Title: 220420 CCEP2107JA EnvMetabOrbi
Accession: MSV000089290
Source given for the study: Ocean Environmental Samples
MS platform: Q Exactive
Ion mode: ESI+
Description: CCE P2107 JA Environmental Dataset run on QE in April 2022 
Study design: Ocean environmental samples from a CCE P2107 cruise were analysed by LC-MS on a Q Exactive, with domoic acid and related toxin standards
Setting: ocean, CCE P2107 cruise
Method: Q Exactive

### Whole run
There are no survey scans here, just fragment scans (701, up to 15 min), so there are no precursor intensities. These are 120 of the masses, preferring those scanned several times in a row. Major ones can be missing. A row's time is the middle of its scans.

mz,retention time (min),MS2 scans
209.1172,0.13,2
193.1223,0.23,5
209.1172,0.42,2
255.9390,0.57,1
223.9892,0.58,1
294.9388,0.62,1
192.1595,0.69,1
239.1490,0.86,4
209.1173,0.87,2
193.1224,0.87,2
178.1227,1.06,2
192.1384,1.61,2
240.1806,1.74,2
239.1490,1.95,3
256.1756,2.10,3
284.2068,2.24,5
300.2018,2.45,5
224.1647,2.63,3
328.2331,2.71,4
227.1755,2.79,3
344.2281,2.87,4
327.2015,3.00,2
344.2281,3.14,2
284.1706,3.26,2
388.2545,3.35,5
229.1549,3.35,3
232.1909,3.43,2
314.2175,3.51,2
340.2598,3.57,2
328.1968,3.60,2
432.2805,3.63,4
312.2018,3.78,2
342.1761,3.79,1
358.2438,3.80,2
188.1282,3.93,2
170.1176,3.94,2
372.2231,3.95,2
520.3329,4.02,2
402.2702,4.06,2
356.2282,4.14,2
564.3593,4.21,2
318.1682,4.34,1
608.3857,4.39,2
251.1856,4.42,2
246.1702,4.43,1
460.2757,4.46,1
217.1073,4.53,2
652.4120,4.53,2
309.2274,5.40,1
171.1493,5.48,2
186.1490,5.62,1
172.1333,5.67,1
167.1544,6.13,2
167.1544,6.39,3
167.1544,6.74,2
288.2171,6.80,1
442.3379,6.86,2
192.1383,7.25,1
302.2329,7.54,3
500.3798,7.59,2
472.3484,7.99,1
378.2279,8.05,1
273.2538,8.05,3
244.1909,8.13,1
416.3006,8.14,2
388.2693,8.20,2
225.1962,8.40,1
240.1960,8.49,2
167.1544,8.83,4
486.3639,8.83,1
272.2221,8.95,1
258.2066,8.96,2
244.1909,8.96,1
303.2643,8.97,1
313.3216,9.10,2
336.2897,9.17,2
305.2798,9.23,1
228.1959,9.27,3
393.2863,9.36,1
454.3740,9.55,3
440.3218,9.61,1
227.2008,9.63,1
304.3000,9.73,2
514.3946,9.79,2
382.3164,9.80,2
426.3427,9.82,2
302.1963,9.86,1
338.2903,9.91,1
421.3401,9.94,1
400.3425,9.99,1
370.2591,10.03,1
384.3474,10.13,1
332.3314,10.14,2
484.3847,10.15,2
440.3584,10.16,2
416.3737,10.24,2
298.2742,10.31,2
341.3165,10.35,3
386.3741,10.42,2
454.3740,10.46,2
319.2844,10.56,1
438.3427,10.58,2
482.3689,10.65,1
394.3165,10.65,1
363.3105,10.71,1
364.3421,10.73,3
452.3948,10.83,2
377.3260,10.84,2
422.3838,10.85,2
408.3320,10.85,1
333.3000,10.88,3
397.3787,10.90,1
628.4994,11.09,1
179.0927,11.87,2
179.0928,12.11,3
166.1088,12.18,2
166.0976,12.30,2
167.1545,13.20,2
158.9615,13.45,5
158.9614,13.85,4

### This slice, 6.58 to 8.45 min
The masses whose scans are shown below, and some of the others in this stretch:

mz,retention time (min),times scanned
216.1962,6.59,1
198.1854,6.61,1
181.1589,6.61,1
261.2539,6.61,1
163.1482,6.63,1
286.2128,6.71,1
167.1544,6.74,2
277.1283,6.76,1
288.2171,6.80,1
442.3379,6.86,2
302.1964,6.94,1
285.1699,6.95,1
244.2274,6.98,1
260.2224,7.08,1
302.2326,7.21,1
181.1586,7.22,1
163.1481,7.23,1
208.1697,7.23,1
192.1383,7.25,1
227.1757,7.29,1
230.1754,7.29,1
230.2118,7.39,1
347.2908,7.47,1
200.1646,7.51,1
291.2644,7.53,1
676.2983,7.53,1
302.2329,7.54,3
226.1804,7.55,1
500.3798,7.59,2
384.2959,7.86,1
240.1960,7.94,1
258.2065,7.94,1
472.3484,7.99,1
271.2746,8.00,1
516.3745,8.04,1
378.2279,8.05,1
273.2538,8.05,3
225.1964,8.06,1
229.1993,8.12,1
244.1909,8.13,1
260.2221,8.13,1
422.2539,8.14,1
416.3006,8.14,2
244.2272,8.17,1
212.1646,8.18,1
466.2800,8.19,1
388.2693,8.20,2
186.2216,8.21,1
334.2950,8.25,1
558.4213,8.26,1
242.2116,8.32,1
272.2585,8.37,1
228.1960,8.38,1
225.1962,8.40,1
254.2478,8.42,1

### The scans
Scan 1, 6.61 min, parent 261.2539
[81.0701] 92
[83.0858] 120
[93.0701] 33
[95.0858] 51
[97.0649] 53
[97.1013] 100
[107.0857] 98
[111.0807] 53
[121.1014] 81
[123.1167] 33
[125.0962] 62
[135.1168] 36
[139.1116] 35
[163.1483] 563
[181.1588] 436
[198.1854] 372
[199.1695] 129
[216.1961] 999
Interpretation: Ion formula probably C14H33N2O2+. Confidence 0.53.
Fragment ions:
m/z 81.0701 C6H9+
m/z 83.0858 C6H11+
m/z 95.0858 C7H11+
m/z 97.0649 C6H9O+
m/z 97.1013 C7H13+
m/z 107.0857 C8H11+
m/z 111.0807 C7H11O+
m/z 121.1014 C9H13+
m/z 125.0962 C8H13O+
m/z 198.1854 C12H24NO+
m/z 216.1961 C12H26NO2+ (loss of C2H7N)

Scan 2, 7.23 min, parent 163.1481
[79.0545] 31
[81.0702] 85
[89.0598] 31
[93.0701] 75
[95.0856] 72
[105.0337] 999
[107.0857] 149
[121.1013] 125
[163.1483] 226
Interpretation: Ion formula probably C12H19+. Some main peaks are unassigned, so the spectrum may be mixed.

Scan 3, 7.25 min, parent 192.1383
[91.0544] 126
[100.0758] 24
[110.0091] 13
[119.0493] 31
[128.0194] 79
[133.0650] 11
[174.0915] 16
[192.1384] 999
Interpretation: Tentatively DEET, CCN(CC)C(=O)c1cccc(C)c1 (C12H17NO, [M+H]+). Confidence 0.61.
Chance of each structure for C12H17NO [M+H]+:
DEET, CCN(CC)C(=O)c1cccc(C)c1 (61%)
N,N-diethyl-2-methylbenzamide, CCN(CC)C(=O)c1ccccc1C (3%)
none of these (36%)
Fragment ions:
m/z 91.0544 C7H7+ (loss of C5H11NO)
m/z 100.0758 C5H10NO+ (loss of C7H8)
m/z 119.0493 C8H7O+ (loss of C4H11N)
m/z 133.0650 C9H9O+ (loss of C3H9N)
m/z 192.1384 precursor

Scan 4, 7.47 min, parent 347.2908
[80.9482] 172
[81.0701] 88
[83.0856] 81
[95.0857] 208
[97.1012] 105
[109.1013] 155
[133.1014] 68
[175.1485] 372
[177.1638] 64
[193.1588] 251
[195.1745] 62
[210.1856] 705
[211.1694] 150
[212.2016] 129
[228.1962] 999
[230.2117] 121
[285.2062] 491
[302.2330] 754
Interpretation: Neutral losses: C2H7N to 302.2330. Fragments with one fitting formula: 133.1014 C10H13+, 109.1013 C8H13+, 97.1012 C7H13+, 95.0857 C7H11+, 83.0856 C6H11+, 81.0701 C6H9+. Ranked ion formulas (unconfirmed): C18H39N2O4+, score 0.13. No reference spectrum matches.

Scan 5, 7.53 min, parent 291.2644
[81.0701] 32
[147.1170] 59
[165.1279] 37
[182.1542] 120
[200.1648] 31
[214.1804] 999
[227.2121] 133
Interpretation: Ranked ion formulas (unconfirmed): C15H35N2O3+, score 0.32. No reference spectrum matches.

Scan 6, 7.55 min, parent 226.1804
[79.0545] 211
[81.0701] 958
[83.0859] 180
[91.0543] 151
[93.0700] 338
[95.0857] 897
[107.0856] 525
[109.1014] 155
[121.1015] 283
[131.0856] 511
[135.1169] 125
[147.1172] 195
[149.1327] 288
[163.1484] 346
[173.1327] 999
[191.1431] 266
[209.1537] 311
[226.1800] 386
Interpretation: Ion formula C13H24NO2+; adduct and structure open. Confidence 1.00.
Fragment ions:
m/z 79.0545 C6H7+ (loss of C7H17NO2)
m/z 81.0701 C6H9+ (loss of C7H15NO2)
m/z 83.0859 C6H11+ (loss of C7H13NO2)
m/z 91.0543 C7H7+
m/z 93.0700 C7H9+ (loss of C6H15NO2)
m/z 95.0857 C7H11+ (loss of C6H13NO2)
m/z 107.0856 C8H11+ (loss of C5H13NO2)
m/z 109.1014 C8H13+ (loss of C5H11NO2)
m/z 121.1015 C9H13+ (loss of C4H11NO2)
m/z 131.0856 C10H11+
m/z 135.1169 C10H15+ (loss of C3H9NO2)
m/z 147.1172 C11H15+
m/z 149.1327 C11H17+ (loss of C2H7NO2)
m/z 163.1484 C12H19+ (loss of CH5NO2)
m/z 173.1327 C13H17+ (loss of 2 H2O + NH3)
m/z 191.1431 C13H19O+ (loss of H2O + NH3)
m/z 209.1537 C13H21O2+ (loss of NH3)
m/z 226.1800 precursor

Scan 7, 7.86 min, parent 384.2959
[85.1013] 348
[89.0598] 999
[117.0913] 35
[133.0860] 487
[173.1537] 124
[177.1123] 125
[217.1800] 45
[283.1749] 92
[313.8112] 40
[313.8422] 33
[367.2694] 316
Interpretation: Likely formula C18H38O7 ([M+NH4]+, ion C18H42NO7+). Confidence 0.96.
Chance of each structure for C18H38O7 [M+NH4]+:
CCCCCCOCCOCCOCCOCCOCCOCCO (16%)
CCC(C)CCOCCOCCOCCOCCOCCOCCO (10%)
CC(C)CCCOCCOCCOCCOCCOCCOCCO (in silico) (4%)
none of these (70%)
Fragment ions:
m/z 85.1013 C6H13+
m/z 89.0598 C4H9O2+
m/z 133.0860 C6H13O3+
m/z 173.1537 C10H21O2+
m/z 177.1123 C8H17O4+
m/z 283.1749 C12H27O7+ (loss of C6H15N)
m/z 367.2694 C18H39O7+ (loss of NH3)

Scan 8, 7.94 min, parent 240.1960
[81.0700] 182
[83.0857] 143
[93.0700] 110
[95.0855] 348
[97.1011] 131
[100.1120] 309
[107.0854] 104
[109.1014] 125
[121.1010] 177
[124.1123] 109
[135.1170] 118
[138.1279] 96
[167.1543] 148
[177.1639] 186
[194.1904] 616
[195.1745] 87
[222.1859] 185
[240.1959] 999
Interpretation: Ion formula C14H26NO2+; adduct and structure open. Confidence 1.00.
Fragment ions:
m/z 81.0700 C6H9+ (loss of C8H17NO2)
m/z 83.0857 C6H11+ (loss of C8H15NO2)
m/z 93.0700 C7H9+ (loss of C7H17NO2)
m/z 95.0855 C7H11+ (loss of C7H15NO2)
m/z 97.1011 C7H13+ (loss of C7H13NO2)
m/z 100.1120 C6H14N+ (loss of C8H12O2)
m/z 107.0854 C8H11+ (loss of C6H15NO2)
m/z 109.1014 C8H13+ (loss of C6H13NO2)
m/z 121.1010 C9H13+ (loss of C5H13NO2)
m/z 124.1123 C8H14N+ (loss of C6H12O2)
m/z 135.1170 C10H15+ (loss of C4H11NO2)
m/z 138.1279 C9H16N+ (loss of C5H10O2)
m/z 177.1639 C13H21+ (loss of CH5NO2)
m/z 194.1904 C13H24N+ (loss of CH2O2)
m/z 195.1745 C13H23O+ (loss of CH3NO)
m/z 222.1859 C14H24NO+ (loss of H2O)
m/z 240.1959 precursor

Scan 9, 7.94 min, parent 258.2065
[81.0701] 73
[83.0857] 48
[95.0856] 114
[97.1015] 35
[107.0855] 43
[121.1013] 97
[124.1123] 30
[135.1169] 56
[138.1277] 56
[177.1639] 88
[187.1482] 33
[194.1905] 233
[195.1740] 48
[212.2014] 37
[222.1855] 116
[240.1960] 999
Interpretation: Likely formula C14H27NO3 ([M+H]+, ion C14H28NO3+). Confidence 1.00. Likely class: Fatty Acyls.
Chance of each structure for C14H27NO3 [M+H]+:
14-amino-14-oxotetradecanoic acid, NC(=O)CCCCCCCCCCCCC(=O)O (in silico) (12%)
14-amino-7-oxotetradecanoic acid, NCCCCCCCC(=O)CCCCCC(=O)O (6%)
none of these (82%)
Fragment ions:
m/z 81.0701 C6H9+ (loss of C8H19NO3)
m/z 83.0857 C6H11+ (loss of C8H17NO3)
m/z 95.0856 C7H11+ (loss of C7H17NO3)
m/z 107.0855 C8H11+
m/z 121.1013 C9H13+
m/z 135.1169 C10H15+
m/z 138.1277 C9H16N+ (loss of C5H12O3)
m/z 177.1639 C13H21+
m/z 194.1905 C13H24N+ (loss of CH2O2 + H2O)
m/z 195.1740 C13H23O+ (loss of CH5NO2)
m/z 222.1855 C14H24NO+ (loss of 2 H2O)
m/z 240.1960 C14H26NO2+ (loss of H2O)

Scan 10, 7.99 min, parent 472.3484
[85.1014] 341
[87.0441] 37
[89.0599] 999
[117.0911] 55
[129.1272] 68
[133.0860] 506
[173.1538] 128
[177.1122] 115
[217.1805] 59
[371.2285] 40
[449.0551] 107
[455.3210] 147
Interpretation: Tentatively CCCCCCOCCOCCOCCOCCOCCOCCOCCOCCO (C22H46O9, [M+NH4]+). Confidence 0.58.
Chance of each structure for C22H46O9 [M+NH4]+:
CCCCCCOCCOCCOCCOCCOCCOCCOCCOCCO (58%)
CCC(C)CCOCCOCCOCCOCCOCCOCCOCCOCCO (8%)
none of these (34%)
Fragment ions:
m/z 85.1014 C6H13+
m/z 89.0599 C4H9O2+
m/z 117.0911 C6H13O2+
m/z 129.1272 C8H17O+
m/z 133.0860 C6H13O3+
m/z 173.1538 C10H21O2+
m/z 177.1122 C8H17O4+
m/z 217.1805 C12H25O3+
m/z 455.3210 C22H47O9+ (loss of NH3)

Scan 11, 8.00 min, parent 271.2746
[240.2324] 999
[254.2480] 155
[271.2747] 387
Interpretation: [M+H]+ of C16H34N2O; a weak lead is N-[3-(methylamino)propyl]dodecanamide, CCCCCCCCCCCC(=O)NCCCNC or something close to it. Confidence 0.67.
Fragment ions:
m/z 240.2324 C15H30NO+ (loss of CH5N)
m/z 254.2480 C16H32NO+ (loss of NH3)
m/z 271.2747 precursor

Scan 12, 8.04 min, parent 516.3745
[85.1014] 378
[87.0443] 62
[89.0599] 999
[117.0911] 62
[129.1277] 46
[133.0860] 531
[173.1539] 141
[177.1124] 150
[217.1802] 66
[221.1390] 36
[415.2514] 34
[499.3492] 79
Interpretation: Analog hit: Polidocanol | CCCCCCCCCCCCOCCOCCOCCOCCOCCOCCOCCOCCOCCO | [M+NH4]+ | delta -84.0939 | -C6H12. (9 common, 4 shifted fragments) That gives C24H50O10 ([M+NH4]+). Reads as C6H12 fewer (shorter chain). The formula is firmer than the structure.
Fragment ions:
m/z 85.1014 C6H13+
m/z 87.0443 C4H7O2+
m/z 89.0599 C4H9O2+
m/z 117.0911 C6H13O2+
m/z 129.1277 C8H17O+
m/z 133.0860 C6H13O3+
m/z 173.1539 C10H21O2+
m/z 177.1124 C8H17O4+
m/z 217.1802 C12H25O3+
m/z 221.1390 C10H21O5+
m/z 499.3492 C24H51O10+ (loss of NH3)

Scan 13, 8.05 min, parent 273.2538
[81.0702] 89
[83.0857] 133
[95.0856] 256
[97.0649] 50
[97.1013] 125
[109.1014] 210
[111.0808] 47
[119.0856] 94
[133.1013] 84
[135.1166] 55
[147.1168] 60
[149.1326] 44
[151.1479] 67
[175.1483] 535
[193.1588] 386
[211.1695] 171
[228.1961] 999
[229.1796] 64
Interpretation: Neutral losses: C2H7N to 228.1961. Fragments with one fitting formula: 151.1479 C11H19+, 109.1014 C8H13+, 97.1013 C7H13+, 95.0856 C7H11+, 83.0857 C6H11+, 81.0702 C6H9+. Ranked ion formulas (unconfirmed): C15H33N2O2+, score 0.19. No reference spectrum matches.

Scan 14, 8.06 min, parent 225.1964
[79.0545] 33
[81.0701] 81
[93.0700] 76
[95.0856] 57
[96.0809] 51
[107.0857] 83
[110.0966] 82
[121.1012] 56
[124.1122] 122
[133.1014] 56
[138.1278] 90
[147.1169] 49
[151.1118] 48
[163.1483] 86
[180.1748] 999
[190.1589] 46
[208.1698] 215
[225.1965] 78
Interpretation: Ion formula C13H25N2O+; adduct and structure open. Confidence 0.98.
Fragment ions:
m/z 81.0701 C6H9+ (loss of C7H16N2O)
m/z 93.0700 C7H9+ (loss of C6H16N2O)
m/z 95.0856 C7H11+ (loss of C6H14N2O)
m/z 96.0809 C6H10N+ (loss of C7H15NO)
m/z 107.0857 C8H11+ (loss of C5H14N2O)
m/z 110.0966 C7H12N+ (loss of C6H13NO)
m/z 121.1012 C9H13+ (loss of C4H12N2O)
m/z 124.1122 C8H14N+ (loss of C5H11NO)
m/z 133.1014 C10H13+
m/z 138.1278 C9H16N+ (loss of C4H9NO)
m/z 147.1169 C11H15+
m/z 151.1118 C10H15O+ (loss of C3H10N2)
m/z 163.1483 C12H19+ (loss of CH6N2O)
m/z 180.1748 C12H22N+ (loss of CH3NO)
m/z 190.1589 C13H20N+ (loss of H2O + NH3)
m/z 208.1698 C13H22NO+ (loss of NH3)
m/z 225.1965 precursor

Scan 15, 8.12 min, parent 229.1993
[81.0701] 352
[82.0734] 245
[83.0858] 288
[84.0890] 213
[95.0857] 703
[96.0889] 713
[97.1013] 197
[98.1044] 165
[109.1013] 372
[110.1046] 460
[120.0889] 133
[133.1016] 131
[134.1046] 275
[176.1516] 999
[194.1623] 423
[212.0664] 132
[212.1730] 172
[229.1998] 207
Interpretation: Neutral losses: NH3 to 212.1730, H2O + NH3 to 194.1623. Fragments with one fitting formula: 97.1013 C7H13+, 83.0858 C6H11+. No formula scored well. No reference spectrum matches.

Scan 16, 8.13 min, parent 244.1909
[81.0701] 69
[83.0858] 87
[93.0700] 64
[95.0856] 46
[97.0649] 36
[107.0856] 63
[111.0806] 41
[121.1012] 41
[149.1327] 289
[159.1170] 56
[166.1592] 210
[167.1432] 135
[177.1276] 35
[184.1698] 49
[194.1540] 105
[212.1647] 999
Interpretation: Likely formula C13H25NO3 ([M+H]+, ion C13H26NO3+). Confidence 1.00.
Fragment ions:
m/z 81.0701 C6H9+ (loss of C7H17NO3)
m/z 83.0858 C6H11+ (loss of C7H15NO3)
m/z 93.0700 C7H9+
m/z 95.0856 C7H11+ (loss of C6H15NO3)
m/z 107.0856 C8H11+
m/z 111.0806 C7H11O+ (loss of C6H15NO2)
m/z 121.1012 C9H13+
m/z 149.1327 C11H17+
m/z 159.1170 C12H15+
m/z 166.1592 C11H20N+ (loss of C2H6O3)
m/z 167.1432 C11H19O+ (loss of C2H7NO2)
m/z 184.1698 C11H22NO+ (loss of C2H4O2)
m/z 194.1540 C12H20NO+
m/z 212.1647 C12H22NO2+ (loss of CH4O)

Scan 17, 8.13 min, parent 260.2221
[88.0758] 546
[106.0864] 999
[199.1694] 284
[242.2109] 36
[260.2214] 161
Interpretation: [M+H]+ of C14H29NO3, probably N,N-bis(2-hydroxyethyl)decanamide, CCCCCCCCCC(=O)N(CCO)CCO. Confidence 0.77.
Chance of each structure for C14H29NO3 [M+H]+:
N,N-bis(2-hydroxyethyl)decanamide, CCCCCCCCCC(=O)N(CCO)CCO (77%)
none of these (23%)
Fragment ions:
m/z 88.0758 C4H10NO+ (loss of C10H20O2)
m/z 106.0864 C4H12NO2+ (loss of C10H18O)
m/z 199.1694 C12H23O2+ (loss of C2H7NO)
m/z 260.2214 precursor

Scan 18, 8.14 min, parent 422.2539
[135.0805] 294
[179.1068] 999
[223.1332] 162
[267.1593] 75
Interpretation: Ion formula C23H36NO6+; adduct and structure open. Confidence 1.00. Likely class: Benzene and substituted derivatives.
Fragment ions:
m/z 135.0805 C9H11O+
m/z 179.1068 C11H15O2+
m/z 223.1332 C13H19O3+ (loss of C10H17NO3)
m/z 267.1593 C15H23O4+ (loss of C8H13NO2)

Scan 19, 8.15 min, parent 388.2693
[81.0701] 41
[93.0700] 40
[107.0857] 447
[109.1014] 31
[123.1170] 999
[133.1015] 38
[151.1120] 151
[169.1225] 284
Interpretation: Ion formula probably C20H38NO6+. Confidence 0.80.
Fragment ions:
m/z 81.0701 C6H9+
m/z 93.0700 C7H9+
m/z 107.0857 C8H11+
m/z 123.1170 C9H15+
m/z 151.1120 C10H15O+
m/z 169.1225 C10H17O2+

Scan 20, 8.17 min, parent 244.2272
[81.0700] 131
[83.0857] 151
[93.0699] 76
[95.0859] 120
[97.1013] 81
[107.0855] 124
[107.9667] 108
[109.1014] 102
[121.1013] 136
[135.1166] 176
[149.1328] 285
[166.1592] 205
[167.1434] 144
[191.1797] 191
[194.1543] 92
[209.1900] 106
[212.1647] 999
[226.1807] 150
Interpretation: Ion formula C14H30NO2+; adduct and structure open. Confidence 0.97.
Fragment ions:
m/z 81.0700 C6H9+
m/z 83.0857 C6H11+ (loss of C8H19NO2)
m/z 93.0699 C7H9+
m/z 95.0859 C7H11+
m/z 97.1013 C7H13+ (loss of C7H17NO2)
m/z 107.0855 C8H11+
m/z 109.1014 C8H13+
m/z 121.1013 C9H13+
m/z 149.1328 C11H17+
m/z 166.1592 C11H20N+
m/z 167.1434 C11H19O+
m/z 191.1797 C14H23+ (loss of 2 H2O + NH3)
m/z 209.1900 C14H25O+ (loss of H2O + NH3)

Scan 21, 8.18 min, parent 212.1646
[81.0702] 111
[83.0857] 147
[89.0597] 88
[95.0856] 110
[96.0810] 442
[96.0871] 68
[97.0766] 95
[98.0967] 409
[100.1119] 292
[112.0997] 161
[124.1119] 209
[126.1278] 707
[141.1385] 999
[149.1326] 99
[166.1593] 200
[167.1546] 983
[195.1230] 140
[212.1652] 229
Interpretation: Ion formula C12H22NO2+; adduct and structure open. Confidence 0.99.
Fragment ions:
m/z 81.0702 C6H9+ (loss of C6H13NO2)
m/z 83.0857 C6H11+ (loss of C6H11NO2)
m/z 95.0856 C7H11+ (loss of C5H11NO2)
m/z 96.0810 C6H10N+ (loss of C6H12O2)
m/z 98.0967 C6H12N+ (loss of C6H10O2)
m/z 100.1119 C6H14N+ (loss of C6H8O2)
m/z 124.1119 C8H14N+ (loss of C4H8O2)
m/z 126.1278 C8H16N+ (loss of C4H6O2)
m/z 149.1326 C11H17+ (loss of CH5NO2)
m/z 166.1593 C11H20N+ (loss of CH2O2)
m/z 212.1652 precursor

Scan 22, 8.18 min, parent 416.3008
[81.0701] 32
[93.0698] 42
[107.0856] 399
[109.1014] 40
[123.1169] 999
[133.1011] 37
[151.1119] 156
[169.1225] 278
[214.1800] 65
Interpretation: Ion formula probably C22H42NO6+. Confidence 0.76.
Fragment ions:
m/z 93.0698 C7H9+
m/z 107.0856 C8H11+
m/z 109.1014 C8H13+
m/z 123.1169 C9H15+
m/z 151.1119 C10H15O+
m/z 169.1225 C10H17O2+
m/z 214.1800 C12H24NO2+

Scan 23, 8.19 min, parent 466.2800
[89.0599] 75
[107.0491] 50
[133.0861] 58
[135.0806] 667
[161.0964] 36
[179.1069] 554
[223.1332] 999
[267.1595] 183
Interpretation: Likely formula C25H36O7 ([M+NH4]+, ion C25H40NO7+). Confidence 0.99. Likely class: Benzene and substituted derivatives.
Chance of each structure for C25H36O7 [M+NH4]+:
CC(C)(c1ccc(OCCOCCO)cc1)c1ccc(OCCOCCOCCO)cc1 (in silico) (21%)
none of these (79%)
Fragment ions:
m/z 107.0491 C7H7O+
m/z 135.0806 C9H11O+
m/z 179.1069 C11H15O2+
m/z 223.1332 C13H19O3+
m/z 267.1595 C15H23O4+ (loss of C10H17NO3)

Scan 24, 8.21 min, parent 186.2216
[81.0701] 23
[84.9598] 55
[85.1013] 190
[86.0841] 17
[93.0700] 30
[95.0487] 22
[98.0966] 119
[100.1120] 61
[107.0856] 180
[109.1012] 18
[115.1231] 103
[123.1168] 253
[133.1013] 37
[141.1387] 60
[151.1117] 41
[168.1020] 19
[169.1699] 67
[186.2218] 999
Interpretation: Ion formula probably C12H28N+.

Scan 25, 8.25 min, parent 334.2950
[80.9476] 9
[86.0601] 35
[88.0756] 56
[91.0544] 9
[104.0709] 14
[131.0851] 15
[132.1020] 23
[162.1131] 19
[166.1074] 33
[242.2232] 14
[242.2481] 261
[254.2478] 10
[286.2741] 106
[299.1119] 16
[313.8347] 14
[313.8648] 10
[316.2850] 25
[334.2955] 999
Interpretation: Ion formula C18H40NO4+; adduct and structure open. Confidence 0.99. Likely class: Organonitrogen compounds.
Fragment ions:
m/z 86.0601 C4H8NO+
m/z 88.0756 C4H10NO+
m/z 104.0709 C4H10NO2+
m/z 131.0851 C10H11+
m/z 132.1020 C6H14NO2+
m/z 162.1131 C7H16NO3+ (loss of C11H24O)
m/z 166.1074 C6H16NO4+ (loss of C12H24)
m/z 242.2481 C15H32NO+ (loss of C3H8O3)
m/z 286.2741 C17H36NO2+ (loss of CH4O2)
m/z 316.2850 C18H38NO3+ (loss of H2O)
m/z 334.2955 precursor

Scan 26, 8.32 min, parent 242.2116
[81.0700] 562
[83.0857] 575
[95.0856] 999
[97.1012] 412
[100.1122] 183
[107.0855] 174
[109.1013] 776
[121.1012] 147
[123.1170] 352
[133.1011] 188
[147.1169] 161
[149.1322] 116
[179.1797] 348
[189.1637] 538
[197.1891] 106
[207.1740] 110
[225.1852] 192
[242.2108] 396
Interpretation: Ion formula C14H28NO2+; adduct and structure open. Confidence 1.00.
Fragment ions:
m/z 81.0700 C6H9+ (loss of C8H19NO2)
m/z 83.0857 C6H11+ (loss of C8H17NO2)
m/z 95.0856 C7H11+ (loss of C7H17NO2)
m/z 97.1012 C7H13+ (loss of C7H15NO2)
m/z 100.1122 C6H14N+ (loss of C8H14O2)
m/z 107.0855 C8H11+
m/z 109.1013 C8H13+ (loss of C6H15NO2)
m/z 121.1012 C9H13+
m/z 123.1170 C9H15+ (loss of C5H13NO2)
m/z 133.1011 C10H13+
m/z 147.1169 C11H15+
m/z 149.1322 C11H17+
m/z 179.1797 C13H23+ (loss of CH5NO2)
m/z 189.1637 C14H21+ (loss of 2 H2O + NH3)
m/z 207.1740 C14H23O+ (loss of H2O + NH3)
m/z 225.1852 C14H25O2+ (loss of NH3)
m/z 242.2108 precursor

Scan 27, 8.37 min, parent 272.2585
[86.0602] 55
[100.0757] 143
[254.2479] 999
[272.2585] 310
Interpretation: Likely formula C16H33NO2 ([M+H]+, ion C16H34NO2+). Confidence 0.81.
Chance of each structure for C16H33NO2 [M+H]+:
CCCCCCCCCCCCN1CCOC(O)C1 (in silico) (11%)
none of these (89%)
Fragment ions:
m/z 86.0602 C4H8NO+ (loss of C12H26O)
m/z 100.0757 C5H10NO+ (loss of C11H24O)
m/z 254.2479 C16H32NO+ (loss of H2O)
m/z 272.2585 precursor

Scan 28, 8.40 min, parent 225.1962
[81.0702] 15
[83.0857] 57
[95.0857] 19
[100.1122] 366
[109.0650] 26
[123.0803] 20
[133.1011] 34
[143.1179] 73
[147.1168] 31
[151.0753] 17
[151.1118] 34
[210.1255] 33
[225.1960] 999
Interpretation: Tentatively Dicyclohexylurea, O=C(NC1CCCCC1)NC1CCCCC1 (C13H24N2O, [M+H]+). Confidence 0.69.
Chance of each structure for C13H24N2O [M+H]+:
Dicyclohexylurea, O=C(NC1CCCCC1)NC1CCCCC1 (69%)
none of these (31%)
Fragment ions:
m/z 83.0857 C6H11+ (loss of C7H14N2O)
m/z 95.0857 C7H11+ (loss of C6H14N2O)
m/z 100.1122 C6H14N+ (loss of C7H11NO)
m/z 109.0650 C7H9O+ (loss of C6H16N2)
m/z 123.0803 C8H11O+ (loss of C5H14N2)
m/z 133.1011 C10H13+
m/z 143.1179 C7H15N2O+ (loss of C6H10)
m/z 147.1168 C11H15+
m/z 151.1118 C10H15O+ (loss of C3H10N2)
m/z 225.1960 precursor

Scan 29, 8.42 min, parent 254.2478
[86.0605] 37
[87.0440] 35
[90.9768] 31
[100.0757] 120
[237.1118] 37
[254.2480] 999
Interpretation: Appears at about the same time as scan 27, and together they fit one molecule, C16H33NO2, as [M+H]+ there and [M+H-H2O]+ here. The ion is then C16H32NO+.
Fragment ions:
m/z 86.0605 C4H8NO+ (loss of C12H24)
m/z 100.0757 C5H10NO+ (loss of C11H22)
m/z 254.2480 precursor

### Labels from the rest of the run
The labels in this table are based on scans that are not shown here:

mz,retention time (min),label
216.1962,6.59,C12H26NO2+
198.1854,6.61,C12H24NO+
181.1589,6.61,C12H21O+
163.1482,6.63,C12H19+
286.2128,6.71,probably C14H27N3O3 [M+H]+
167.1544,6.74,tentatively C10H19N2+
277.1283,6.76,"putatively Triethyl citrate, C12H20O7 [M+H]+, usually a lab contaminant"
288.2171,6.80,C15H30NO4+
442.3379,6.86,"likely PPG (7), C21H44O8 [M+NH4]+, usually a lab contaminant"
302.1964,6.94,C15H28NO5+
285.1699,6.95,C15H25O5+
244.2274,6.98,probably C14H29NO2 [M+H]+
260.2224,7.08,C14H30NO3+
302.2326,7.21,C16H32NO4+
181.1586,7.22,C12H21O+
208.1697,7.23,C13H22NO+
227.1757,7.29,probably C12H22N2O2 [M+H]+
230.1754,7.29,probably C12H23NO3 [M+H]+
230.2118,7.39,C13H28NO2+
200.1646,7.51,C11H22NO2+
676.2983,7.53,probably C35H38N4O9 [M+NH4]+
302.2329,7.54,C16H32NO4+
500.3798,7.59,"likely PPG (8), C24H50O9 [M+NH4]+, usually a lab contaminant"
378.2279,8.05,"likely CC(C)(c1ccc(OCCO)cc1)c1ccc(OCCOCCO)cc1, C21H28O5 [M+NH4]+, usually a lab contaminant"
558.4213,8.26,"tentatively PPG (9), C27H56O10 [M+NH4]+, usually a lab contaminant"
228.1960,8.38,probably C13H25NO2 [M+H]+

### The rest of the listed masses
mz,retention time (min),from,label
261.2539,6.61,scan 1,tentatively C14H33N2O2+
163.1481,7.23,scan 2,tentatively C12H19+ (the spectrum may be mixed)
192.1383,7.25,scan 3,"tentatively DEET, C12H17NO [M+H]+"
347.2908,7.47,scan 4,no label
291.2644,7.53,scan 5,no label
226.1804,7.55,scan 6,C13H24NO2+
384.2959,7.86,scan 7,probably C18H38O7 [M+NH4]+
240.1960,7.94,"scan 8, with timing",probably [M+H-H2O]+ of the molecule that gives 258.2065 (C14H27NO3)
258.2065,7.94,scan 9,probably C14H27NO3 [M+H]+
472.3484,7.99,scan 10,"tentatively CCCCCCOCCOCCOCCOCCOCCOCCOCCOCCO, C22H46O9 [M+NH4]+, usually a lab contaminant"
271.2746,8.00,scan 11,"tentatively N-[3-(methylamino)propyl]dodecanamide or an isomer, C16H34N2O [M+H]+, usually a lab contaminant"
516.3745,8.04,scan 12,probably C24H50O10 [M+NH4]+
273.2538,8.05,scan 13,no label
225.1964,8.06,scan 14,C13H25N2O+
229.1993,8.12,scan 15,no label
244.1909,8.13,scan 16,probably C13H25NO3 [M+H]+
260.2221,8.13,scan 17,"likely N,N-bis(2-hydroxyethyl)decanamide, C14H29NO3 [M+H]+, usually a lab contaminant"
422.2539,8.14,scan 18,C23H36NO6+
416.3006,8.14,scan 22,tentatively C22H42NO6+
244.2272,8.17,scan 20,C14H30NO2+
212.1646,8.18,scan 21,C12H22NO2+
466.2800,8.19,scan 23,probably C25H36O7 [M+NH4]+
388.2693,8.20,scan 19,tentatively C20H38NO6+
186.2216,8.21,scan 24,tentatively C12H28N+
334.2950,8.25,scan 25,C18H40NO4+
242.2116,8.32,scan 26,C14H28NO2+
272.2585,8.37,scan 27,probably C16H33NO2 [M+H]+
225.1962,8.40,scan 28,"tentatively Dicyclohexylurea, C13H24N2O [M+H]+, usually a lab contaminant"
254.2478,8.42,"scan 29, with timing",probably [M+H-H2O]+ of the molecule that gives 272.2585 (C16H33NO2)

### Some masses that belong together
- At 7.94 min, 2 masses probably come from one molecule, C14H27NO3: 258.2065 [M+H]+ and 240.1960 [M+H-H2O]+.
- At 8.37 min, 2 masses probably come from one molecule, C16H33NO2: 272.2585 [M+H]+ and 254.2478 [M+H-H2O]+.